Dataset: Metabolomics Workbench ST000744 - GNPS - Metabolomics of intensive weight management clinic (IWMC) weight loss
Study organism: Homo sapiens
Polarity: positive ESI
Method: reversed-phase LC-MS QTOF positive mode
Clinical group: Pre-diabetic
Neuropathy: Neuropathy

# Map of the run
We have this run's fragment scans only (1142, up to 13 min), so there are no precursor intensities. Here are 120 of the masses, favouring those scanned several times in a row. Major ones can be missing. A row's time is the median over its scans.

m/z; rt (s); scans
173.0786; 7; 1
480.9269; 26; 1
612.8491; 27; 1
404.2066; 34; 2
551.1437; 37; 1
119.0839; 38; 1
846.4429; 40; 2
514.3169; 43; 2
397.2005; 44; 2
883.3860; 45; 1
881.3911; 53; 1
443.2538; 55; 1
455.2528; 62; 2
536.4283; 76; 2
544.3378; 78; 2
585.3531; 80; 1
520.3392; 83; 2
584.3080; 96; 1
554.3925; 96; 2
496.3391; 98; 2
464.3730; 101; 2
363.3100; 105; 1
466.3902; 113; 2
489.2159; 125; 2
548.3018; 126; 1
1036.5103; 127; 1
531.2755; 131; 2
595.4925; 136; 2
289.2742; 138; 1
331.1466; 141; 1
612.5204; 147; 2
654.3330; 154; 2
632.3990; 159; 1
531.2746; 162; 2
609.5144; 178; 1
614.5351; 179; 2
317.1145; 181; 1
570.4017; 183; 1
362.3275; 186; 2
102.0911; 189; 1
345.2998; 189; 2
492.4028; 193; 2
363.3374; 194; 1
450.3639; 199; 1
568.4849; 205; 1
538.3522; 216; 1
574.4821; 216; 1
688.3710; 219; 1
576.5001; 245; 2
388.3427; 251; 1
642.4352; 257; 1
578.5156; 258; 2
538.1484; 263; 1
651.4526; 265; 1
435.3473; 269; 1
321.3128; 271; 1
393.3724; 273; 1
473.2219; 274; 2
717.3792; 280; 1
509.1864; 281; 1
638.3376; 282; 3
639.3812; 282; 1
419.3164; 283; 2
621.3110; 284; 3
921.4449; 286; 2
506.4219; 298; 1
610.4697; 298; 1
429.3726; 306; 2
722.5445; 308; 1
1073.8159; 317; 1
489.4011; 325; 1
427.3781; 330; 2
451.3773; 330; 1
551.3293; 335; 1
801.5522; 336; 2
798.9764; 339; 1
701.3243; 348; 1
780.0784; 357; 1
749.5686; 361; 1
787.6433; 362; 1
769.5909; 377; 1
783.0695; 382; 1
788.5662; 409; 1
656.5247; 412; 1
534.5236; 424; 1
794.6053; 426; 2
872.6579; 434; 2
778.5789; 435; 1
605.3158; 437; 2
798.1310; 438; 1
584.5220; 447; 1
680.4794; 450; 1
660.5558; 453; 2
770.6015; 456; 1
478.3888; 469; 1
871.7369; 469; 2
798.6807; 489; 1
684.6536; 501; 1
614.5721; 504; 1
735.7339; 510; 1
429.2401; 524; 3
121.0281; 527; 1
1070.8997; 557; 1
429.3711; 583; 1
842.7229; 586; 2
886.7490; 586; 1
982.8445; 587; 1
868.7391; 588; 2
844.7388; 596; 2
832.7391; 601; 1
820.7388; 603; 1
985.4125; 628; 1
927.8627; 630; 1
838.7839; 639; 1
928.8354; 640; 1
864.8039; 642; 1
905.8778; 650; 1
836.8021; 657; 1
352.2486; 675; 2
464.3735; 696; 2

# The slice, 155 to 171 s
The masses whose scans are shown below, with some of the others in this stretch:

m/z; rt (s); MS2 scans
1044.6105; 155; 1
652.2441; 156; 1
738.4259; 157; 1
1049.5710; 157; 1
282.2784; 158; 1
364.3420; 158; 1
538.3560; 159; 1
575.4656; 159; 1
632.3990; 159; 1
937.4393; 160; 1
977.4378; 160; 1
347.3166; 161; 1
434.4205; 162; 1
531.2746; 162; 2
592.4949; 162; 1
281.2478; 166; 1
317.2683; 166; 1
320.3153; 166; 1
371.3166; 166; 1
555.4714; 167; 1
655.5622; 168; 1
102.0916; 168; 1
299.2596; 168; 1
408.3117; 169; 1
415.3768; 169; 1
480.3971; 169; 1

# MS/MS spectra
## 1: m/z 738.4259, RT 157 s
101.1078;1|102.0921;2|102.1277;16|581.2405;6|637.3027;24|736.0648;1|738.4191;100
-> Low-mass fragments fit 102.1277 C6H16N+, 102.0921 C5H12NO+. No confident formula. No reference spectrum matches.

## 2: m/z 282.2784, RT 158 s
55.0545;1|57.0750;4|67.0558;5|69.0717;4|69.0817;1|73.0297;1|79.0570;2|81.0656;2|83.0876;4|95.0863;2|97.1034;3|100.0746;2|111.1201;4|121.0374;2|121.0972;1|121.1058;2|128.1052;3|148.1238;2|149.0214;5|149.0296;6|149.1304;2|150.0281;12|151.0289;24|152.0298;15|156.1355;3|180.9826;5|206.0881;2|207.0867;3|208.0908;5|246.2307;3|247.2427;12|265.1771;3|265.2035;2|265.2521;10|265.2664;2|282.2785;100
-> Tentative composition C18H36NO+. A better scan would help confirm this.

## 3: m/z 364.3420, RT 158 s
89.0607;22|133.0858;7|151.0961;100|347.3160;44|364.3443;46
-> Likely 2-[2-(2-tetradecoxyethoxy)ethoxy]ethanol, CCCCCCCCCCCCCCOCCOCCOCCO or a close isomer (C20H42O4, [M+NH4]+). Estimated probability 0.72. Likely class: Organooxygen compounds.
Assigned peaks: 364.3443 C20H46NO4+ precursor | 347.3160 C20H43O4+ loss of NH3 | 151.0961 C6H15O4+

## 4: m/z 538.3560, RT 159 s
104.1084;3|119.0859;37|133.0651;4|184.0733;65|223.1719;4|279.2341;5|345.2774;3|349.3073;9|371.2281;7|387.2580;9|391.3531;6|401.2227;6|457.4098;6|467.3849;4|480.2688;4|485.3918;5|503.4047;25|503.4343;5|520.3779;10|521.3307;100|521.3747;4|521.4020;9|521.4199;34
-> Precursor loses NH3 to 521.3307. Low-mass fragments fit 119.0859 C9H11+. No confident formula. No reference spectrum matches.

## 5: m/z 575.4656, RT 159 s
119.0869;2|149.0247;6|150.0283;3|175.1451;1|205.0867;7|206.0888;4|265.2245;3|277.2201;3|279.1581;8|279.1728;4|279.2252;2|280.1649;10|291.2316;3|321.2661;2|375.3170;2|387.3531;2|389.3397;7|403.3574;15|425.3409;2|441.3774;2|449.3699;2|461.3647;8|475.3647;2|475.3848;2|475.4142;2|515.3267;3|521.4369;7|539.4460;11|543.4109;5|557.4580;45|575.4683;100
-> Tentative composition C36H63O5+. This ion alone may not settle the call. Estimated probability 0.83.
Assigned peaks: 575.4683 C36H63O5+ precursor | 557.4580 C36H61O4+ loss of H2O | 539.4460 C36H59O3+ loss of 2 H2O | 521.4369 C36H57O2+ loss of 3 H2O | 461.3647 C29H49O4+ | 403.3574 C27H47O2+ | 389.3397 C26H45O2+ | 291.2316 C19H31O2+ | 280.1649 C16H24O4+• | 279.1728 C20H23O+ | 279.1581 C16H23O4+ | 205.0867 C12H13O3+

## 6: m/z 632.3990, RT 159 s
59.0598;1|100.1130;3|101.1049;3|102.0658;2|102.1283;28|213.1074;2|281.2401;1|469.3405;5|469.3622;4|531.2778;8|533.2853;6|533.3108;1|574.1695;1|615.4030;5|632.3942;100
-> Low-mass fragments fit 102.1283 C6H16N+, 102.0658 C3H8N3O+, 100.1130 C6H14N+. No confident formula. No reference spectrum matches.

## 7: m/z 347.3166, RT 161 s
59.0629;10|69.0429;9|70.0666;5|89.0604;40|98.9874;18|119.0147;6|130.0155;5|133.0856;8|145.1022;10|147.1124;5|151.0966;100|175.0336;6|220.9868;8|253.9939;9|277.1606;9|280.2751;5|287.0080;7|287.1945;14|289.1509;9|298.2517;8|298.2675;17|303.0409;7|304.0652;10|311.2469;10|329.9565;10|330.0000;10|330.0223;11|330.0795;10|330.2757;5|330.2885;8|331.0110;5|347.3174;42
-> Elutes with scan 3, and together they fit one molecule, C20H42O4, as [M+NH4]+ there and [M+H]+ here. [M+H]+ of C20H42O4; a weak lead is 2-[2-(2-tetradecoxyethoxy)ethoxy]ethanol, CCCCCCCCCCCCCCOCCOCCOCCO or something close to it. A better scan would help confirm this. Estimated probability 0.53.
Assigned peaks: 347.3174 C20H43O4+ precursor | 151.0966 C6H15O4+

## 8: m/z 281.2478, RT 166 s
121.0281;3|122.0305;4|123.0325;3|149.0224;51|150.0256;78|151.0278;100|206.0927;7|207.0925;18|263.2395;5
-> Tentative composition C18H33O2+. Possibly formed in the source. Much of the strong signal is not assigned to this ion.

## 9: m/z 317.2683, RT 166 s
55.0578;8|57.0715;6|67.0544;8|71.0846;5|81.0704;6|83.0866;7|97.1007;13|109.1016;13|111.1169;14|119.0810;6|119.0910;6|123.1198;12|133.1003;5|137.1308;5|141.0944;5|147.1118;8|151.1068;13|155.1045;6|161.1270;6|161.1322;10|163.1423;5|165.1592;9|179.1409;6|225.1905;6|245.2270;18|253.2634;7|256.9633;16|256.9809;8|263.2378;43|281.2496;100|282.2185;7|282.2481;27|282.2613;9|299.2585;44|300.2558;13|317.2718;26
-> Ion C18H37O4+, likely [M+H]+ of C18H36O4; structure open.

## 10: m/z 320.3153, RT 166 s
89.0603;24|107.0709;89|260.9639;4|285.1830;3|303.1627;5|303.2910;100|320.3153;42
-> [M+NH4]+ of C18H38O3; a weak lead is 2-(2-tetradecoxyethoxy)ethanol, CCCCCCCCCCCCCCOCCOCCO or something close to it. Estimated probability 0.62.
Assigned peaks: 320.3153 C18H42NO3+ precursor | 303.2910 C18H39O3+ loss of NH3 | 107.0709 C4H11O3+

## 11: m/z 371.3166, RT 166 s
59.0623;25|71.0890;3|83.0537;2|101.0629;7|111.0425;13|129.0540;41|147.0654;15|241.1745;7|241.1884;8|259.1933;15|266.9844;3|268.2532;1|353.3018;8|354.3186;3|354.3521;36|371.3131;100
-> The ion is C22H43O4+. A better scan would help confirm this.

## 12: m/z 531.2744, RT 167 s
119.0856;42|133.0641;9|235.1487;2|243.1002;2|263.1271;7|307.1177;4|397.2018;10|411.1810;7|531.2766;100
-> Formula candidates: C33H39O6+, score 0.55; C25H43N2O8S+, score 0.10. Under C33H39O6+: assigned ions: 411.1810 C24H27O6+, 397.2018 C24H29O5+, 307.1177 C16H19O6+, 263.1271 C15H19O4+, 235.1487 C18H19+, 133.0641 C9H9O+, 119.0856 C9H11+. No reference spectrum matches.

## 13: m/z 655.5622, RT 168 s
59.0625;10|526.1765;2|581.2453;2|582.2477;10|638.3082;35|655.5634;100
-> Tentative composition C38H75N2O6+. This ion alone may not settle the call.

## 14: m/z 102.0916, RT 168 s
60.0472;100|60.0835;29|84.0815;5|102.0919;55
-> Tentative composition C5H12NO+.

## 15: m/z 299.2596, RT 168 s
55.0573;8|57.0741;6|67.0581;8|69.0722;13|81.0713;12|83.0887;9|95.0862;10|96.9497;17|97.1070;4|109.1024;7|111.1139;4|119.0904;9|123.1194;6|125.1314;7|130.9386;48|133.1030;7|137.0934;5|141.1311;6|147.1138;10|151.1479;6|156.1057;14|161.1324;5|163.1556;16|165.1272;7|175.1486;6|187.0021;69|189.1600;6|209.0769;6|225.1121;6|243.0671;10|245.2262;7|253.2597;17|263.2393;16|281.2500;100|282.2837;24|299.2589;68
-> Tentative composition C18H35O3+. A better scan would help confirm this.

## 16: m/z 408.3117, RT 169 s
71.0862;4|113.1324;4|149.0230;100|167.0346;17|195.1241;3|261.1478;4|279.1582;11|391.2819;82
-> Ion C24H42NO4+, likely [M+NH4]+ of C24H38O4; structure open. Estimated probability 0.87.
Assigned peaks: 391.2819 C24H39O4+ loss of NH3 | 279.1582 C16H23O4+ | 167.0346 C8H7O4+ | 149.0230 C8H5O3+

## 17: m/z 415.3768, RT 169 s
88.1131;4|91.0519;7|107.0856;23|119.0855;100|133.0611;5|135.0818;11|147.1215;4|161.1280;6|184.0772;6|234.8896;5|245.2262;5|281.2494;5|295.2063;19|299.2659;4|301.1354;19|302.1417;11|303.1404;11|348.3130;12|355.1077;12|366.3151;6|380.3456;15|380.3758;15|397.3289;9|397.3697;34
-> Tentative composition C25H51O4+. A better scan would help confirm this. Estimated probability 0.82.
Assigned peaks: 397.3697 C25H49O3+ loss of H2O | 119.0855 C9H11+ | 107.0856 C8H11+

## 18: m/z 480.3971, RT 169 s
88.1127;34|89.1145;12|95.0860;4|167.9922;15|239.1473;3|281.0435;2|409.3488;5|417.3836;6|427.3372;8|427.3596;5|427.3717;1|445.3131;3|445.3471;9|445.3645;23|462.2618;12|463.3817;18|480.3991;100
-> Low-mass fragments fit 95.0860 C7H11+, 88.1127 C5H14N+. No confident formula. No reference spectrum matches.

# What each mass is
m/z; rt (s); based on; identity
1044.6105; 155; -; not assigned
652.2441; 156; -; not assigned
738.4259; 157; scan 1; not assigned
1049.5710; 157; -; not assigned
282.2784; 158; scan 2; tentatively C18H36NO+
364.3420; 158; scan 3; likely 2-[2-(2-tetradecoxyethoxy)ethoxy]ethanol or an isomer, C20H42O4 [M+NH4]+, usually a lab contaminant
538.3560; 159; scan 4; not assigned
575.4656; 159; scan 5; tentatively C36H63O5+
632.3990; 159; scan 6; not assigned
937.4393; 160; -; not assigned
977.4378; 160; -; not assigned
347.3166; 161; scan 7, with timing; probably [M+H]+ of the molecule that gives 364.3420 (likely 2-[2-(2-tetradecoxyethoxy)ethoxy]ethanol or an isomer), usually a lab contaminant
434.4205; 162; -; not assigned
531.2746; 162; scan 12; not assigned
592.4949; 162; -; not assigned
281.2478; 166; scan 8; tentatively C18H33O2+ (the spectrum may be mixed)
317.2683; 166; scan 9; probably C18H36O4 [M+H]+
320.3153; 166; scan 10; tentatively 2-(2-tetradecoxyethoxy)ethanol or an isomer, C18H38O3 [M+NH4]+, usually a lab contaminant
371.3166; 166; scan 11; probably C22H43O4+
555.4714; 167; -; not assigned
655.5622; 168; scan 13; tentatively C38H75N2O6+
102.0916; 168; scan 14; tentatively C5H12NO+
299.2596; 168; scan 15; tentatively C18H35O3+
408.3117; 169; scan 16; probably C24H38O4 [M+NH4]+
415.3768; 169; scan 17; tentatively C25H51O4+
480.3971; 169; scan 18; not assigned

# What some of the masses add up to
- At 158 s, 2 masses probably come from one molecule, likely 2-[2-(2-tetradecoxyethoxy)ethoxy]ethanol or an isomer (C20H42O4), usually a lab contaminant: 364.3420 [M+NH4]+ and 347.3166 [M+H]+.